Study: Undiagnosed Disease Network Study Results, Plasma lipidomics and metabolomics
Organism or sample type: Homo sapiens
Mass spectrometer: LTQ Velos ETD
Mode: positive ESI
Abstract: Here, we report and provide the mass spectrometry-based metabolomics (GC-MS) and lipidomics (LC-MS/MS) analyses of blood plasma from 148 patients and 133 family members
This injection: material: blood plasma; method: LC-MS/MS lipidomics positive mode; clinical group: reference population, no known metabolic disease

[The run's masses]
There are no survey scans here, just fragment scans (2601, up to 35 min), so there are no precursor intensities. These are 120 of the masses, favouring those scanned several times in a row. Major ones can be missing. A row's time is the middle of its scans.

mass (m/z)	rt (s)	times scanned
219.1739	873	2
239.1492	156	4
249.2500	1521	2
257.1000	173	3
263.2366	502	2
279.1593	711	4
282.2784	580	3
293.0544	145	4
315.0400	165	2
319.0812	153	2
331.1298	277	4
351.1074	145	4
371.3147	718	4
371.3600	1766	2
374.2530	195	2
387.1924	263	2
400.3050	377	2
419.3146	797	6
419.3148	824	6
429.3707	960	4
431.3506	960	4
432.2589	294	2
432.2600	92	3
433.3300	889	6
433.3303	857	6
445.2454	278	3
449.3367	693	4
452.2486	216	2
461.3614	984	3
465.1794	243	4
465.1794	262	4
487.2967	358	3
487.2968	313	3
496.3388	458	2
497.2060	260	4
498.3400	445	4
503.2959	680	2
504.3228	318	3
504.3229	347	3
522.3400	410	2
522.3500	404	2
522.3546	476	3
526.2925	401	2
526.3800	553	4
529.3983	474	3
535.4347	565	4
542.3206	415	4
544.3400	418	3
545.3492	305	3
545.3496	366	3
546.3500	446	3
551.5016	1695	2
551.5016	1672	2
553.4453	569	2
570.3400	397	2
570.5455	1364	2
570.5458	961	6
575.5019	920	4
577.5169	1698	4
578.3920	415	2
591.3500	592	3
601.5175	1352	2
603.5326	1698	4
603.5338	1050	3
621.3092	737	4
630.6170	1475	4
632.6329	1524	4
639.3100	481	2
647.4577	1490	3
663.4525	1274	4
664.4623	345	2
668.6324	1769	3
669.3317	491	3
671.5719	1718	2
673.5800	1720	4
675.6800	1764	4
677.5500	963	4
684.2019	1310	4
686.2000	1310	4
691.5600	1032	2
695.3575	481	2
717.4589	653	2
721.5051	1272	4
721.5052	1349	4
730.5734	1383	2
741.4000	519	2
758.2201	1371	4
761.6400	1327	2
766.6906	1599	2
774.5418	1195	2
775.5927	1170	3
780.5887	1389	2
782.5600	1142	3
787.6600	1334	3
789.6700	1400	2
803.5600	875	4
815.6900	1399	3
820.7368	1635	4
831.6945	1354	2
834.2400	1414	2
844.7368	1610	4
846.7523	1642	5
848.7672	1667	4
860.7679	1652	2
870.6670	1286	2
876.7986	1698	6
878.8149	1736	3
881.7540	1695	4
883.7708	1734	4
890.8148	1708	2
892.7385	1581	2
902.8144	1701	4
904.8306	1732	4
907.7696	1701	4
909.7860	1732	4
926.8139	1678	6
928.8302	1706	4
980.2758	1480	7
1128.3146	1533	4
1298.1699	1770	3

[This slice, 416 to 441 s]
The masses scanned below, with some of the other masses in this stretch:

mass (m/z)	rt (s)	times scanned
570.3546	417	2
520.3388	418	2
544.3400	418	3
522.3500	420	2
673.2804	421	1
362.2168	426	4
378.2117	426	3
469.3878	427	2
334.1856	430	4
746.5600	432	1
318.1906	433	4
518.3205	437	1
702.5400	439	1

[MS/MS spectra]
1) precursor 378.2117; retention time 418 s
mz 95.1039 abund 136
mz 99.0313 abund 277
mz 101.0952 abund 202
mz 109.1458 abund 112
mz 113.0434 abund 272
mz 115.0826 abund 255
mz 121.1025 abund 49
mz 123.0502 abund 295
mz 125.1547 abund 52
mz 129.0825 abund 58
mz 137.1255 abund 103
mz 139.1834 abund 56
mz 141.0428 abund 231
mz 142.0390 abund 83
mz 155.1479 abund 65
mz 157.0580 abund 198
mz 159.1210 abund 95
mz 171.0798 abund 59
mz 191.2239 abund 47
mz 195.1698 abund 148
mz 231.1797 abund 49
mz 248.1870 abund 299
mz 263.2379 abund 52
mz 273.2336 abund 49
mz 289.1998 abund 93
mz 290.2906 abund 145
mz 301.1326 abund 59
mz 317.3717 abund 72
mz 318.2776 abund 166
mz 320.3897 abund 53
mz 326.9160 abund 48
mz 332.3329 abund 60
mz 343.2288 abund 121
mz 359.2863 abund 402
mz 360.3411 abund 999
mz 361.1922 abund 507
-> Best ion formula, uncertain: C17H32NO8+. This scan alone may not settle the call. Much of the strong signal is not assigned to this ion.

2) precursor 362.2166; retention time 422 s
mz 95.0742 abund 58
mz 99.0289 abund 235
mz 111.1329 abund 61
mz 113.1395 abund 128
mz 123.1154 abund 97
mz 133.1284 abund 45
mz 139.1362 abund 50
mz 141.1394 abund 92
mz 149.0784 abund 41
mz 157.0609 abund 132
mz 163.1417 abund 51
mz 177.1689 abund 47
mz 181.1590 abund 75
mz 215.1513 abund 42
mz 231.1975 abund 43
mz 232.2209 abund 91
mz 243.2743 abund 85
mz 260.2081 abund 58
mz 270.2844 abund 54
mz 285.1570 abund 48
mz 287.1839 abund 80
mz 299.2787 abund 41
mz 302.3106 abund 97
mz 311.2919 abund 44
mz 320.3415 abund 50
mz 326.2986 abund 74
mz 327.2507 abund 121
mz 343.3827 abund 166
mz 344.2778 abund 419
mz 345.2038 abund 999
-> The ion is C17H32NO7+. This scan alone may not settle the call. Much of the strong signal is not assigned to this ion.

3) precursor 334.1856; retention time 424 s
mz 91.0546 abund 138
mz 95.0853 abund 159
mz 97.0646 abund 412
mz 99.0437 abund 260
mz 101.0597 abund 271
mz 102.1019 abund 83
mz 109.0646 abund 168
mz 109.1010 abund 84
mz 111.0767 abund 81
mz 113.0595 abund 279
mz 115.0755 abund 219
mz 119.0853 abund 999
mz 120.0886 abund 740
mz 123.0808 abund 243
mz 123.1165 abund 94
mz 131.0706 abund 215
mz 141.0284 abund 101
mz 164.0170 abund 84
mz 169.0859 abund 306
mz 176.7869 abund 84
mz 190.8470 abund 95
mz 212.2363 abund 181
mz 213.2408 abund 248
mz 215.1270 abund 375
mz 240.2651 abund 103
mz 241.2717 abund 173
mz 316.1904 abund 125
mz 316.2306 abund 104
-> C15H28NO7+; most likely C15H24O7 as [M+NH4]+. No structure assigned. This scan alone may not settle the call.
Peak assignments:
  91.0546 = C7H7+
  95.0853 = C7H11+
  97.0646 = C6H9O+
  99.0437 = C5H7O2+
  101.0597 = C5H9O2+
  109.0646 = C7H9O+
  109.1010 = C8H13+
  113.0595 = C6H9O2+
  115.0755 = C6H11O2+
  119.0853 = C9H11+
  123.0808 = C8H11O+
  123.1165 = C9H15+
  131.0706 = C6H11O3+
  169.0859 = C9H13O3+ (loss of C6H15NO4)
  215.1270 = C11H19O4+ (loss of C4H9NO3)

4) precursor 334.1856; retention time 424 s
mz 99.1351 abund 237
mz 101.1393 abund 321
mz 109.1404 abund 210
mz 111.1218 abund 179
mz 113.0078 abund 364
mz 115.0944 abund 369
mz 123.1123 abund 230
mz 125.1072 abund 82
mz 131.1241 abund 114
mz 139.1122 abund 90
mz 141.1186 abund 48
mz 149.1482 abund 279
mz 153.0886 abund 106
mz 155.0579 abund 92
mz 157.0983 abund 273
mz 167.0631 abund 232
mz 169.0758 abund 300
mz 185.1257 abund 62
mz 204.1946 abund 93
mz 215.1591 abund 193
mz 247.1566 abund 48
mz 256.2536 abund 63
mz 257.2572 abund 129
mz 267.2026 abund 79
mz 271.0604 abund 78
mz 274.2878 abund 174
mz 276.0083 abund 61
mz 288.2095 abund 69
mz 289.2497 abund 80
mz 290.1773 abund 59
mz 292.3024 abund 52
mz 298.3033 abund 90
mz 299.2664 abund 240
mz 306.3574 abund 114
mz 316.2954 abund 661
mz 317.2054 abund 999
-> The ion is C15H28NO7+. This scan alone may not settle the call.

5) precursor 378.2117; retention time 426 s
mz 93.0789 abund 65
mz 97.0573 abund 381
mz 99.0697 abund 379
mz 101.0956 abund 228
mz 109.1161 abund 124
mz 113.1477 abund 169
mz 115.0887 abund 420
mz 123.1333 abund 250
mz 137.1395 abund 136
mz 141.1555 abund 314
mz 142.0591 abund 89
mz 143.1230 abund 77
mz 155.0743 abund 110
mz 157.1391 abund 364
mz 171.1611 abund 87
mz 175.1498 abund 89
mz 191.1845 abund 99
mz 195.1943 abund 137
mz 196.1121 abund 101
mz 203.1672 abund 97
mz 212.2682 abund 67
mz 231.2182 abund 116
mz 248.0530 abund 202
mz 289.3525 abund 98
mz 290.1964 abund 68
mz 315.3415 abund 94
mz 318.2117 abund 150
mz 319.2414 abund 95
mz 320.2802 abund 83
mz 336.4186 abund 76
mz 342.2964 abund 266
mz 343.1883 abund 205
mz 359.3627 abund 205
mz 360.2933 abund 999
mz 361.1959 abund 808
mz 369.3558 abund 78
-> Best ion formula, uncertain: C17H32NO8+. This scan alone may not settle the call. Much of the strong signal is not assigned to this ion.

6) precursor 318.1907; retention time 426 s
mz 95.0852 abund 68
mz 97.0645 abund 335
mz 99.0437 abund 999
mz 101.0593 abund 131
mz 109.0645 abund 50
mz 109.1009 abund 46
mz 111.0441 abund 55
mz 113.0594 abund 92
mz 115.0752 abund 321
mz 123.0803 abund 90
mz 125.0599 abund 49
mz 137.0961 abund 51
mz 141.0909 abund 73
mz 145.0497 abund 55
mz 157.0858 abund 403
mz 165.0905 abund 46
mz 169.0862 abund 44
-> C15H28NO6+; most likely C15H24O6 as [M+NH4]+. No structure assigned.
Chance of each structure for C15H24O6 [M+NH4]+:
  CC=COC1C(C2COC(C)(C)O2)OC2OC(C)(C)OC21 0.11
  something else 0.89
Peak assignments:
  95.0852 = C7H11+
  97.0645 = C6H9O+
  99.0437 = C5H7O2+
  101.0593 = C5H9O2+
  109.0645 = C7H9O+
  109.1009 = C8H13+
  111.0441 = C6H7O2+
  113.0594 = C6H9O2+
  115.0752 = C6H11O2+
  123.0803 = C8H11O+ (loss of C7H17NO5)
  125.0599 = C7H9O2+ (loss of C8H19NO4)
  137.0961 = C9H13O+ (loss of C6H15NO5)
  141.0909 = C8H13O2+ (loss of C7H15NO4)
  145.0497 = C6H9O4+ (loss of C9H19NO2)
  157.0858 = C8H13O3+ (loss of C7H15NO3)
  165.0905 = C10H13O2+
  169.0862 = C9H13O3+ (loss of C6H15NO3)

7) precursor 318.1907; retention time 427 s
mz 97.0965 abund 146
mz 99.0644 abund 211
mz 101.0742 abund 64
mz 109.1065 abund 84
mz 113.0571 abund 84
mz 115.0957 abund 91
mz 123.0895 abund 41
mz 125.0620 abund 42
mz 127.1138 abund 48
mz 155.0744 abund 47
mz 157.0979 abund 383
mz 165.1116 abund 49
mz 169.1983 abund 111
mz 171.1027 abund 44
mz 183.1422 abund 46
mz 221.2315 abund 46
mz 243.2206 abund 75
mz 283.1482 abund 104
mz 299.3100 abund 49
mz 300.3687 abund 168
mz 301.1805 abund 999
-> The ion is C15H28NO6+. This scan alone may not settle the call. Much of the strong signal is not assigned to this ion.

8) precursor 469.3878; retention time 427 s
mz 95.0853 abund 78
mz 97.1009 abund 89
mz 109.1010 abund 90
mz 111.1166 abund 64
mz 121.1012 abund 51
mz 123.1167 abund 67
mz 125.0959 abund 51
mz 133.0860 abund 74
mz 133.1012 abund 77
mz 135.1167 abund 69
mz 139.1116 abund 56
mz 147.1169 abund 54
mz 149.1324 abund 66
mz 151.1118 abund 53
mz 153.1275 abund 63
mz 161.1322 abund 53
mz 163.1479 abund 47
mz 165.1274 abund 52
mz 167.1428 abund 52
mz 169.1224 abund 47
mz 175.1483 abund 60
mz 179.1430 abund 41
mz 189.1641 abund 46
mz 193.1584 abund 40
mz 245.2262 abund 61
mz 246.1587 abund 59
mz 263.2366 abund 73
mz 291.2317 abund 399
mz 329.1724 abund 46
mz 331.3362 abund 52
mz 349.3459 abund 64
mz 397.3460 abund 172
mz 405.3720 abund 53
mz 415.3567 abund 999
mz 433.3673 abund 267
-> C28H53O5+; most likely C28H52O5 as [M+H]+. No structure assigned.
Peak assignments:
  95.0853 = C7H11+
  97.1009 = C7H13+
  109.1010 = C8H13+
  111.1166 = C8H15+
  121.1012 = C9H13+
  123.1167 = C9H15+
  125.0959 = C8H13O+
  133.1012 = C10H13+
  135.1167 = C10H15+
  139.1116 = C9H15O+
  147.1169 = C11H15+
  149.1324 = C11H17+
  151.1118 = C10H15O+
  153.1275 = C10H17O+
  161.1322 = C12H17+
  163.1479 = C12H19+
  165.1274 = C11H17O+
  167.1428 = C11H19O+
  169.1224 = C10H17O2+
  175.1483 = C13H19+
  179.1430 = C12H19O+
  189.1641 = C14H21+
  193.1584 = C13H21O+
  245.2262 = C18H29+
  263.2366 = C18H31O+
  331.3362 = C24H43+ (loss of C4H10O5)
  349.3459 = C24H45O+ (loss of C4H8O4)
  397.3460 = C28H45O+
  405.3720 = C27H49O2+ (loss of CH2O2 + H2O)
  415.3567 = C28H47O2+ (loss of 3 H2O)
  433.3673 = C28H49O3+ (loss of 2 H2O)

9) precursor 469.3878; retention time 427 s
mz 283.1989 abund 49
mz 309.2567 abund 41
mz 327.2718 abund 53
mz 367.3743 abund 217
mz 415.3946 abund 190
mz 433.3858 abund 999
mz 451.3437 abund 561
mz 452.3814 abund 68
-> Best ion formula, uncertain: C28H53O5+. This scan alone may not settle the call.

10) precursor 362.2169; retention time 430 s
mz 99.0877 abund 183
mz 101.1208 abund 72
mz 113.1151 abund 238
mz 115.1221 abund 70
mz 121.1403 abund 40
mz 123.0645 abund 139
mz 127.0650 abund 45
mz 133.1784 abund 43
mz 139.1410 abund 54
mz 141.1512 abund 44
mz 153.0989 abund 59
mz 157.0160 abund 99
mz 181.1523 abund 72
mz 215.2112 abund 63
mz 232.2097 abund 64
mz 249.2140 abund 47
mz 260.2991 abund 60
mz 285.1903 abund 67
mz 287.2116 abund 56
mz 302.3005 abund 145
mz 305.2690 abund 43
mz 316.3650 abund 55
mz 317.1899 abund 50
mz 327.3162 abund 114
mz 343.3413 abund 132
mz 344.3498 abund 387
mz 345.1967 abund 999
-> The ion is C17H32NO7+. This scan alone may not settle the call. Much of the strong signal is not assigned to this ion.

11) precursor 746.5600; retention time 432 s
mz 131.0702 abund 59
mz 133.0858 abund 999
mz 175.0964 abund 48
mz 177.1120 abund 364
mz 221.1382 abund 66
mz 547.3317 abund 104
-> Tentatively CCCCCCCCCCCCCOCCOCCOCCOCCOCCOCCOCCOCCOCCOCCOCCOCCO or a related isomer (C37H76O13, [M+NH4]+). Class: Organooxygen compounds.
Chance of each structure for C37H76O13 [M+NH4]+:
  CCCCCCCCCCCCCOCCOCCOCCOCCOCCOCCOCCOCCOCCOCCOCCOCCO 0.35
  CC(C)CCCCCCCCCCOCCOCCOCCOCCOCCOCCOCCOCCOCCOCCOCCOCCO 0.06
  something else 0.59
Peak assignments:
  131.0702 = C6H11O3+
  133.0858 = C6H13O3+
  175.0964 = C8H15O4+
  177.1120 = C8H17O4+
  221.1382 = C10H21O5+
  547.3317 = C24H51O13+ (loss of C13H29N)

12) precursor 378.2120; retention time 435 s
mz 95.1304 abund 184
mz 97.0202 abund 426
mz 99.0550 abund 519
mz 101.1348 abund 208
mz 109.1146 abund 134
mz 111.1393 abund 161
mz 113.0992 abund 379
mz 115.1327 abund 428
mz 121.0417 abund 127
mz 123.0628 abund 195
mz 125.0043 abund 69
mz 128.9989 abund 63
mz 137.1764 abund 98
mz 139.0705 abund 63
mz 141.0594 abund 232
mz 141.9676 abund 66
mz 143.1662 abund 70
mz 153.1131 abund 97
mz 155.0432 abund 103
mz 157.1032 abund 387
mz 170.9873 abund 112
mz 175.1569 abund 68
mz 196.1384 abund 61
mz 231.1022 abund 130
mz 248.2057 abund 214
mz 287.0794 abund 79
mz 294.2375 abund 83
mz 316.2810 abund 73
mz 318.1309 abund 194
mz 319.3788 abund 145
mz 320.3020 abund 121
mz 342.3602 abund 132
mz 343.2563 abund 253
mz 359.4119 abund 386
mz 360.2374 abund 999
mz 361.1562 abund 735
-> By mass alone: 153.1131 C7H13N4+, 99.0550 C4H7N2O+.

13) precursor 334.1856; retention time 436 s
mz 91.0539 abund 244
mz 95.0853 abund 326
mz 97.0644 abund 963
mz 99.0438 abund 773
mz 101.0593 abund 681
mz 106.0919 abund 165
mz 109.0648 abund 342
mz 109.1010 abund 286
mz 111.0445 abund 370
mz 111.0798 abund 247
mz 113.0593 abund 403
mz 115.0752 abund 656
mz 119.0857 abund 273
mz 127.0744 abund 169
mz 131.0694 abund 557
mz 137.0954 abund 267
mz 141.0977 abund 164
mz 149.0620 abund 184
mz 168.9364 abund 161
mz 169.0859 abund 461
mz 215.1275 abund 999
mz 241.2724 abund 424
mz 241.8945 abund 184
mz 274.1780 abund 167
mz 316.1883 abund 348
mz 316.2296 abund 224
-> C15H28NO7+; most likely C15H24O7 as [M+NH4]+. No structure assigned. This scan alone may not settle the call.
Peak assignments:
  91.0539 = C7H7+
  95.0853 = C7H11+
  97.0644 = C6H9O+
  99.0438 = C5H7O2+
  101.0593 = C5H9O2+
  109.0648 = C7H9O+
  109.1010 = C8H13+
  111.0445 = C6H7O2+
  111.0798 = C7H11O+
  113.0593 = C6H9O2+
  115.0752 = C6H11O2+
  119.0857 = C9H11+
  127.0744 = C7H11O2+
  131.0694 = C6H11O3+
  137.0954 = C9H13O+ (loss of C6H15NO6)
  169.0859 = C9H13O3+ (loss of C6H15NO4)
  215.1275 = C11H19O4+ (loss of C4H9NO3)

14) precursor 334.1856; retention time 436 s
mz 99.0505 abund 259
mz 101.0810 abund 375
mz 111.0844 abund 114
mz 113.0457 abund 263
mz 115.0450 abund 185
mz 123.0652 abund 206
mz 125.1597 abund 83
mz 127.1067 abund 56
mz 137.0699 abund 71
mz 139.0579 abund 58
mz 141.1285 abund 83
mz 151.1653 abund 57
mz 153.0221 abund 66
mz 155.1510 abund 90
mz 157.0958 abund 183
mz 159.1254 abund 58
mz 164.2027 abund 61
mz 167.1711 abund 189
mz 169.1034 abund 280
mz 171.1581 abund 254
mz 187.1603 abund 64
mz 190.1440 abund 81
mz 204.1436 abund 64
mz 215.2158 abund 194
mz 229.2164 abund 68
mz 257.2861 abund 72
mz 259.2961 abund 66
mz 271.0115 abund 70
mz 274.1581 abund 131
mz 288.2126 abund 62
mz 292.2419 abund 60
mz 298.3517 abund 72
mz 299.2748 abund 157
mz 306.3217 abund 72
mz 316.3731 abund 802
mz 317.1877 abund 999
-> Best ion formula, uncertain: C15H28NO7+. This scan alone may not settle the call. Much of the strong signal is not assigned to this ion.

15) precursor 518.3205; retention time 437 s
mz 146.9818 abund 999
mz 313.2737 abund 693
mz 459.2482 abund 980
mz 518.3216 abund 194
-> Tentatively the lipid LPC 16:0 (C24H50NO7P, [M+Na]+).
Peak assignments:
  146.9818 = C2H5NaO4P+
  313.2737 = C19H37O3+
  459.2482 = C21H41NaO7P+ (loss of C3H9N)
  518.3216 = precursor

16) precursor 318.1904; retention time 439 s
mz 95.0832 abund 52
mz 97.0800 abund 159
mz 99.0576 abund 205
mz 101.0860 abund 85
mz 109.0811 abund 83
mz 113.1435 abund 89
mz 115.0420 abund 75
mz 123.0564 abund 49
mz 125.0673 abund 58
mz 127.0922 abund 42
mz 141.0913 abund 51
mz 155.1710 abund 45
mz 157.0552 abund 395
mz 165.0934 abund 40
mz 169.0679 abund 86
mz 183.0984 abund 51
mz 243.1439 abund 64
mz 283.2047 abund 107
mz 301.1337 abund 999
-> The ion is C15H28NO6+. This scan alone may not settle the call. Much of the strong signal is not assigned to this ion.

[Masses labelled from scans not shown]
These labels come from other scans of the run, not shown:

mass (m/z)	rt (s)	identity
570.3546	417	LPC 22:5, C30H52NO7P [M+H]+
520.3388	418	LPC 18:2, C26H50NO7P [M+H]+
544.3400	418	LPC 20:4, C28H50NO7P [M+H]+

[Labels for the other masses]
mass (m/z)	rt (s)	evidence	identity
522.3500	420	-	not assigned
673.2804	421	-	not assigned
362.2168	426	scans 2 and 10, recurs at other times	probably C17H32NO7+ (the spectrum may be mixed) (perhaps background, or a peak's tail)
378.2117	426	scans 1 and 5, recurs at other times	tentatively C17H32NO8+ (the spectrum may be mixed) (perhaps background, or a peak's tail)
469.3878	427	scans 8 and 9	probably C28H52O5 [M+H]+
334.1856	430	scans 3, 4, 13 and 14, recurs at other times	probably C15H24O7 [M+NH4]+ (perhaps background, or a peak's tail)
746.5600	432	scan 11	tentatively CCCCCCCCCCCCCOCCOCCOCCOCCOCCOCCOCCOCCOCCOCCOCCOCCO or an isomer, C37H76O13 [M+NH4]+, usually a lab contaminant
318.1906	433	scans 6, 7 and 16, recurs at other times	probably C15H24O6 [M+NH4]+ (perhaps background, or a peak's tail)
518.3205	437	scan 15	tentatively LPC 16:0, C24H50NO7P [M+Na]+
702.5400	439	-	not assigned